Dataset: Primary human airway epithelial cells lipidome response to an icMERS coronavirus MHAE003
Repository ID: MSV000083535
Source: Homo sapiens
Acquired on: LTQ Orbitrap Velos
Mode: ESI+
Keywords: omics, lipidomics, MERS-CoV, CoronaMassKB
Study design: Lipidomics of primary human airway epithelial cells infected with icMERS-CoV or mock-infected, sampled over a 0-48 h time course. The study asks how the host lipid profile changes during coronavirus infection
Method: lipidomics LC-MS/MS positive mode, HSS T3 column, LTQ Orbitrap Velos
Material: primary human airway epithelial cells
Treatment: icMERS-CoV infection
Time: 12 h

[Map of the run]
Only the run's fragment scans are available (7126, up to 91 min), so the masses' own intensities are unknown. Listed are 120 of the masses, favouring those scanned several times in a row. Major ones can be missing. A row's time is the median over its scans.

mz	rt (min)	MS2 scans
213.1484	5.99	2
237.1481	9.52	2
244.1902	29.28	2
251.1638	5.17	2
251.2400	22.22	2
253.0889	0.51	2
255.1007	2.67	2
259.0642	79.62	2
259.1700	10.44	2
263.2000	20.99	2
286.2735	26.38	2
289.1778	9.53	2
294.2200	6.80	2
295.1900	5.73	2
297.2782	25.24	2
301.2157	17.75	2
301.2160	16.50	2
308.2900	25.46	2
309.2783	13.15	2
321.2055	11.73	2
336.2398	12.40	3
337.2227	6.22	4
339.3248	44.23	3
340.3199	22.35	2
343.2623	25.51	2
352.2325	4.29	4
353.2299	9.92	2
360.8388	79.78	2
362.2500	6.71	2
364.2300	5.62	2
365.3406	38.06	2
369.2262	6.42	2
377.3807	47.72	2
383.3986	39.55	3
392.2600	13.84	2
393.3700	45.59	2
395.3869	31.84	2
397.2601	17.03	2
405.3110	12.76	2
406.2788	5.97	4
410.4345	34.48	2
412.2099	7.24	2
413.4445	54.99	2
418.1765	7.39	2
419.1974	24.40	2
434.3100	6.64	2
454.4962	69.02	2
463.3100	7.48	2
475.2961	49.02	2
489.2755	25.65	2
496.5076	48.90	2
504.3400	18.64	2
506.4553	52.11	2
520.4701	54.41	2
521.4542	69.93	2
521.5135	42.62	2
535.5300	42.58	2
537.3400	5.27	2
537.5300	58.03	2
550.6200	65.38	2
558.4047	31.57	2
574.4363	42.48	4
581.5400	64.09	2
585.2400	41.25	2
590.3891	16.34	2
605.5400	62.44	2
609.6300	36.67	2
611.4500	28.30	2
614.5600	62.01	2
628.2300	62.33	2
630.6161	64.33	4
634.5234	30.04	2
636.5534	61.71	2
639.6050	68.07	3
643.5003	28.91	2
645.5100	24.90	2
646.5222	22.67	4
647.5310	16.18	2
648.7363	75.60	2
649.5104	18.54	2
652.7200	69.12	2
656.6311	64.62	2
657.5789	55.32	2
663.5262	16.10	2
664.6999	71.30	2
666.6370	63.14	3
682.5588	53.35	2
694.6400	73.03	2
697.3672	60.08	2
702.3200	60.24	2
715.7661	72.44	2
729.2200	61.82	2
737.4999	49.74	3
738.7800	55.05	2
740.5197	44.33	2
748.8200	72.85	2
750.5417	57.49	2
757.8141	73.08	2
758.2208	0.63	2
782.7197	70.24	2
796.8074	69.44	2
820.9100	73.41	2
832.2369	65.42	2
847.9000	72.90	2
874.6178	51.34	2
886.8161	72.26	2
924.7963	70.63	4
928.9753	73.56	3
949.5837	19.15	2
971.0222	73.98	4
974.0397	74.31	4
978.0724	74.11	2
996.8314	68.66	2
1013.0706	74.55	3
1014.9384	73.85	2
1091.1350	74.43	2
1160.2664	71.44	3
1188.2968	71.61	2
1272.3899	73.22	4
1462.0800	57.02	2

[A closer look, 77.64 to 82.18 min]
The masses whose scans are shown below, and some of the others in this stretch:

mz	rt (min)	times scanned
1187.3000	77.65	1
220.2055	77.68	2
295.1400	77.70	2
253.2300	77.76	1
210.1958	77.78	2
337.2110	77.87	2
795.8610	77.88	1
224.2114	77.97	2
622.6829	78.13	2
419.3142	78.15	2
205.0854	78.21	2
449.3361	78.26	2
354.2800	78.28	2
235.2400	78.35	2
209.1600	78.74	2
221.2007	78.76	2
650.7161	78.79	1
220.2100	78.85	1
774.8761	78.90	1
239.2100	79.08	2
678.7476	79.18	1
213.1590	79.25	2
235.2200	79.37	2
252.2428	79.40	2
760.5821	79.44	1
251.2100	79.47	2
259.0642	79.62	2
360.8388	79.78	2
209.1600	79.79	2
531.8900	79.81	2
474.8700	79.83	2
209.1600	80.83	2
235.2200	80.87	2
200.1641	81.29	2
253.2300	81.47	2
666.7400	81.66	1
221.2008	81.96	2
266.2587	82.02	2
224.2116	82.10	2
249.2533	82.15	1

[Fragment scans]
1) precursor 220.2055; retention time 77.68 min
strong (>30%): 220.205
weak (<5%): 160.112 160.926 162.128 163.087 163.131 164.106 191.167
Best ion formula, uncertain: C15H26N+.

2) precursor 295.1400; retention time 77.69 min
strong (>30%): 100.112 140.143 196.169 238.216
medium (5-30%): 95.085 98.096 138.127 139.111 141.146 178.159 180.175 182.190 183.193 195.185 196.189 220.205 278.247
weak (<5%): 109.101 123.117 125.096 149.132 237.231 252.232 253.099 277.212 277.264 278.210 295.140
By mass alone: 140.143 C9H18N+, 138.127 C9H16N+, 100.112 C6H14N+, 98.096 C6H12N+, 95.085 C7H11+.

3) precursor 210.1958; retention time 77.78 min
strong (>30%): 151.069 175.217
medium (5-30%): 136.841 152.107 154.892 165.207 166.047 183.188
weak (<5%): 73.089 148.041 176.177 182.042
Ion formula C12H24N3+; adduct and structure open. This scan alone may not settle the call. Some main peaks are unassigned, so the spectrum may be mixed.

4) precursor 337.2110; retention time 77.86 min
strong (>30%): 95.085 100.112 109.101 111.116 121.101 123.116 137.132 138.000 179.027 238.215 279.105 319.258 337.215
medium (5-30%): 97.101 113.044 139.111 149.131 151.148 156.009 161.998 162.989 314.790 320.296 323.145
Best ion formula, uncertain: C18H29N2O4+. This scan alone may not settle the call. Confidence 0.72.
Peak assignments:
m/z 95.085 C7H11+
m/z 97.101 C7H13+
m/z 100.112 C6H14N+
m/z 109.101 C8H13+
m/z 111.116 C8H15+
m/z 121.101 C9H13+
m/z 123.116 C9H15+
m/z 137.132 C10H17+
m/z 139.111 C9H15O+
m/z 149.131 C11H17+
m/z 151.148 C11H19+
m/z 238.215 C15H28NO+
m/z 337.215 precursor

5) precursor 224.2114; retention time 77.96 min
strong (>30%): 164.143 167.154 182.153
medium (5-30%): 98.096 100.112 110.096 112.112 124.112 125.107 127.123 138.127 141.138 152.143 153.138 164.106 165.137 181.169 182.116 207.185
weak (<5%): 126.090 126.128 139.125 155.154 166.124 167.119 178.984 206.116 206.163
Ion C13H26N3+, likely [M+H]+ of C13H25N3; structure open. Confidence 0.87.
Peak assignments:
m/z 98.096 C6H12N+
m/z 100.112 C6H14N+
m/z 110.096 C7H12N+
m/z 112.112 C7H14N+
m/z 124.112 C8H14N+
m/z 125.107 C7H13N2+
m/z 127.123 C7H15N2+
m/z 138.127 C9H16N+
m/z 141.138 C8H17N2+
m/z 152.143 C10H18N+
m/z 153.138 C9H17N2+
m/z 164.143 C11H18N+
m/z 165.137 C10H17N2+
m/z 167.154 C10H19N2+
m/z 181.169 C11H21N2+
m/z 207.185 C13H23N2+
Chance of each structure for C13H25N3 [M+H]+:
CC(C)C1N2CC3(C)CN1CC(C)(C2)C3N: 0.11
something else: 0.89

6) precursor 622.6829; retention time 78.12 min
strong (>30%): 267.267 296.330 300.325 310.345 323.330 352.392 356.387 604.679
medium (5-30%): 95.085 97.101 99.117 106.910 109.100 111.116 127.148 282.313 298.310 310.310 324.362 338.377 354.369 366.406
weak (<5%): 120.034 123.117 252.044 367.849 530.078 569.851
By mass alone: 127.148 C9H19+, 111.116 C8H15+, 109.100 C8H13+, 99.117 C7H15+, 97.101 C7H13+, 95.085 C7H11+.

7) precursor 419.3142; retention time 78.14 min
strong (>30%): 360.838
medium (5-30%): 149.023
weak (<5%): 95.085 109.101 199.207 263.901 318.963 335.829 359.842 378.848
Ion C26H43O4+, likely [M+H]+ of C26H42O4; structure open. Some main peaks are unassigned, so the spectrum may be mixed.

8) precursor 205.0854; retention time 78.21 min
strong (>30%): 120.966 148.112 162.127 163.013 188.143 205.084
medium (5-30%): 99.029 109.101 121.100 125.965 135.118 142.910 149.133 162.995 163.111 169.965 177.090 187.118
Best ion formula, uncertain: C12H13O3+. This scan alone may not settle the call.

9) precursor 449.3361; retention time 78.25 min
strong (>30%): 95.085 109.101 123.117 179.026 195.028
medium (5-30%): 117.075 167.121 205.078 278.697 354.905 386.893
Best ion formula, uncertain: C26H45N2O4+. This scan alone may not settle the call.

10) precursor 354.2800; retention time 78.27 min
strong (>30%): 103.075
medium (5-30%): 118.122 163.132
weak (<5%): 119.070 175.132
By mass alone: 163.132 C8H19O3+, 118.122 C6H16NO+.

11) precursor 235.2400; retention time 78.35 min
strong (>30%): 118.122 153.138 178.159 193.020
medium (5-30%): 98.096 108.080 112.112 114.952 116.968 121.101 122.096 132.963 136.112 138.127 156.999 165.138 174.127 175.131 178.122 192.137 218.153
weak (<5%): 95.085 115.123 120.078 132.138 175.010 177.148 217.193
Possibly a dimer of the ion at 118.122. By mass alone: 121.101 C9H13+.

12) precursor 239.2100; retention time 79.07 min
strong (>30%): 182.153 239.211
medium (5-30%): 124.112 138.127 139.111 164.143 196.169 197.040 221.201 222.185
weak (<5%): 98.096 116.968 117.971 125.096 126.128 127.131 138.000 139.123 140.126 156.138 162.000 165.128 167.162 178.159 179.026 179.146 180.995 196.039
Ion formula C14H27N2O+; adduct and structure open. Confidence 0.95.
Peak assignments:
m/z 98.096 C6H12N+
m/z 124.112 C8H14N+
m/z 125.096 C8H13O+
m/z 126.128 C8H16N+
m/z 138.127 C9H16N+
m/z 139.111 C9H15O+
m/z 139.123 C8H15N2+
m/z 164.143 C11H18N+
m/z 178.159 C12H20N+
m/z 182.153 C11H20NO+
m/z 196.169 C12H22NO+
m/z 221.201 C14H25N2+
m/z 222.185 C14H24NO+
m/z 239.211 precursor

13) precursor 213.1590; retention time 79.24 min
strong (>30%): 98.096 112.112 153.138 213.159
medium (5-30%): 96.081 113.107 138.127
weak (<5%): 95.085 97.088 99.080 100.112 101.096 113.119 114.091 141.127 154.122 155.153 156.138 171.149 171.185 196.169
Ion C11H21N2O2+, likely [M+H]+ of C11H20N2O2; structure open. Confidence 0.90.
Peak assignments:
m/z 96.081 C6H10N+
m/z 98.096 C6H12N+
m/z 112.112 C7H14N+
m/z 113.107 C6H13N2+
m/z 138.127 C9H16N+
m/z 153.138 C9H17N2+
m/z 213.159 precursor

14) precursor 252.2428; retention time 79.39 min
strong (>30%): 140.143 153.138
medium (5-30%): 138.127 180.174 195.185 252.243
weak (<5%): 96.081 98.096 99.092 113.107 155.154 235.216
Ion C15H30N3+, likely [M+H]+ of C15H29N3; structure open. Confidence 0.98.
Peak assignments:
m/z 138.127 C9H16N+
m/z 140.143 C9H18N+
m/z 153.138 C9H17N2+
m/z 155.154 C9H19N2+
m/z 180.174 C12H22N+
m/z 195.185 C12H23N2+
m/z 252.243 precursor

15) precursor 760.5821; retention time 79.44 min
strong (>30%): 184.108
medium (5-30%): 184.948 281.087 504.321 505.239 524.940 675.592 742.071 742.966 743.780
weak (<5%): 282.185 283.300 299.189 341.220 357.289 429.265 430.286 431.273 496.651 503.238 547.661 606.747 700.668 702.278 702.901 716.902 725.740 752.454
Ion formula C42H83NO8P+; adduct and structure open. Confidence 0.93. Likely class: Glycerophospholipids.
Peak assignments:
m/z 184.948 C2H2O8P+
m/z 431.273 C19H44O8P+

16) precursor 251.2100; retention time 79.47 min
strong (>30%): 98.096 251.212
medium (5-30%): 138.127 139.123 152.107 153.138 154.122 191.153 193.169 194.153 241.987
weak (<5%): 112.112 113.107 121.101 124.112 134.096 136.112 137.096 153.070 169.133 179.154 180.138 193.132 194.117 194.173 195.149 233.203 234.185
Formula C15H26N2O ([M+H]+), rings plus double bonds: 4. No structure assigned.
Peak assignments:
m/z 98.096 C6H12N+
m/z 112.112 C7H14N+
m/z 113.107 C6H13N2+
m/z 121.101 C9H13+
m/z 124.112 C8H14N+
m/z 134.096 C9H12N+
m/z 136.112 C9H14N+
m/z 137.096 C9H13O+
m/z 138.127 C9H16N+
m/z 139.123 C8H15N2+
m/z 152.107 C9H14NO+
m/z 153.138 C9H17N2+
m/z 154.122 C9H16NO+
m/z 169.133 C9H17N2O+
m/z 179.154 C11H19N2+
m/z 180.138 C11H18NO+
m/z 191.153 C12H19N2+
m/z 193.132 C11H17N2O+
m/z 193.169 C12H21N2+
m/z 194.153 C12H20NO+
m/z 195.149 C11H19N2O+
m/z 234.185 C15H24NO+
m/z 251.212 precursor

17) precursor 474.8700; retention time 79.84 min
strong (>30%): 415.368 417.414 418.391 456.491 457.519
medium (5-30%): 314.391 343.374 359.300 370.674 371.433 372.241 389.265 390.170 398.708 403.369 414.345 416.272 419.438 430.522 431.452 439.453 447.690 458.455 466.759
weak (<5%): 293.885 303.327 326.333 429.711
Likely inorganic or metal-containing ion. This scan alone may not settle the call. Confidence 0.78.

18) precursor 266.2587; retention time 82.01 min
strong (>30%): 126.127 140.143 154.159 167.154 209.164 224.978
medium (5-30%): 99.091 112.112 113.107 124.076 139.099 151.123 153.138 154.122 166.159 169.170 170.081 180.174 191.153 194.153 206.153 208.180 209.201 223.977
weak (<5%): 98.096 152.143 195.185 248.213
By mass alone: 169.170 C10H21N2+, 167.154 C10H19N2+, 166.159 C11H20N+, 154.159 C10H20N+, 153.138 C9H17N2+, 151.123 C9H15N2+, 140.143 C9H18N+, 126.127 C8H16N+, 113.107 C6H13N2+, 112.112 C7H14N+, 99.091 C5H11N2+. Formula candidates: C16H32N3+ 0.11.

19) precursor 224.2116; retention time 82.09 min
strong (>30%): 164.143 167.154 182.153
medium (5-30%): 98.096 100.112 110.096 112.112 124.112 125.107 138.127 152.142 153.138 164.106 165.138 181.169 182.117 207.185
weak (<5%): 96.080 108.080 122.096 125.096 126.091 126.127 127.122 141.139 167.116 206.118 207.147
Ion C13H26N3+, likely [M+H]+ of C13H25N3; structure open. Confidence 0.87.
Peak assignments:
m/z 98.096 C6H12N+
m/z 100.112 C6H14N+
m/z 110.096 C7H12N+
m/z 112.112 C7H14N+
m/z 124.112 C8H14N+
m/z 125.107 C7H13N2+
m/z 127.122 C7H15N2+
m/z 138.127 C9H16N+
m/z 152.142 C10H18N+
m/z 153.138 C9H17N2+
m/z 164.143 C11H18N+
m/z 165.138 C10H17N2+
m/z 167.154 C10H19N2+
m/z 181.169 C11H21N2+
m/z 207.185 C13H23N2+
Chance of each structure for C13H25N3 [M+H]+:
CC(C)C1N2CC3(C)CN1CC(C)(C2)C3N: 0.11
something else: 0.89

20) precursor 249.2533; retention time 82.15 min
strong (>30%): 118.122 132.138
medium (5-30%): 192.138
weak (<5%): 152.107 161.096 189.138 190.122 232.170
By mass alone: 132.138 C7H18NO+, 118.122 C6H16NO+.

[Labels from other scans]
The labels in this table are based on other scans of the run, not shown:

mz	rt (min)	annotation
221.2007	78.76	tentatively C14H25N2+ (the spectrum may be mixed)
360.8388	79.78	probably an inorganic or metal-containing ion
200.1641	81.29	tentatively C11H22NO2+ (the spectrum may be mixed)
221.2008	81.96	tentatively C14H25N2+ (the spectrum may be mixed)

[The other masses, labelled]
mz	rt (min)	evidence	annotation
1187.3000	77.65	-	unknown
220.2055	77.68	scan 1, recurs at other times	tentatively C15H26N+ (perhaps background, or a peak's tail)
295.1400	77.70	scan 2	unknown
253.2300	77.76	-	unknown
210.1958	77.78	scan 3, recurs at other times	probably C12H24N3+ (the spectrum may be mixed) (perhaps background, or a peak's tail)
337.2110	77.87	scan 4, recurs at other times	tentatively C18H29N2O4+ (perhaps background, or a peak's tail)
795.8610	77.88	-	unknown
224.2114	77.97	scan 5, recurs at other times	probably C13H25N3 [M+H]+ (perhaps background, or a peak's tail)
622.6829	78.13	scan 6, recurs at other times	unknown (perhaps background, or a peak's tail)
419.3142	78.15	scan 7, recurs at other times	probably C26H42O4 [M+H]+ (the spectrum may be mixed) (perhaps background, or a peak's tail)
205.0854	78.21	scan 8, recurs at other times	tentatively C12H13O3+ (perhaps background, or a peak's tail)
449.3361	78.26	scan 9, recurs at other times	tentatively C26H45N2O4+ (perhaps background, or a peak's tail)
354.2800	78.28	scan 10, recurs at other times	unknown (perhaps background, or a peak's tail)
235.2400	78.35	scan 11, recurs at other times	unknown (perhaps background, or a peak's tail)
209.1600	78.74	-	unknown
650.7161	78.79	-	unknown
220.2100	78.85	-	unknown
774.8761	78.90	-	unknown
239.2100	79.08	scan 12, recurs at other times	C14H27N2O+ (perhaps background, or a peak's tail)
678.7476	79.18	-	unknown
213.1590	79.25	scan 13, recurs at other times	probably C11H20N2O2 [M+H]+ (perhaps background, or a peak's tail)
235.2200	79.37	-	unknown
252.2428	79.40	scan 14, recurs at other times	probably C15H29N3 [M+H]+ (perhaps background, or a peak's tail)
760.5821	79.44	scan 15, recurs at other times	C42H83NO8P+ (perhaps background, or a peak's tail)
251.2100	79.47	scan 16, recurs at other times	probably C15H26N2O [M+H]+ (perhaps background, or a peak's tail)
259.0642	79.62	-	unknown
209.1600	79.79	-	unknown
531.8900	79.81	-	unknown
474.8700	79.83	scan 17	probably an inorganic or metal-containing ion
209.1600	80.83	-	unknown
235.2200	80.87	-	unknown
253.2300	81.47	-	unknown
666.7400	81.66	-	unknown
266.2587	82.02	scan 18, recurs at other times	unknown (perhaps background, or a peak's tail)
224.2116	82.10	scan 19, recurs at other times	probably C13H25N3 [M+H]+ (perhaps background, or a peak's tail)
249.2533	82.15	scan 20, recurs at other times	unknown (perhaps background, or a peak's tail)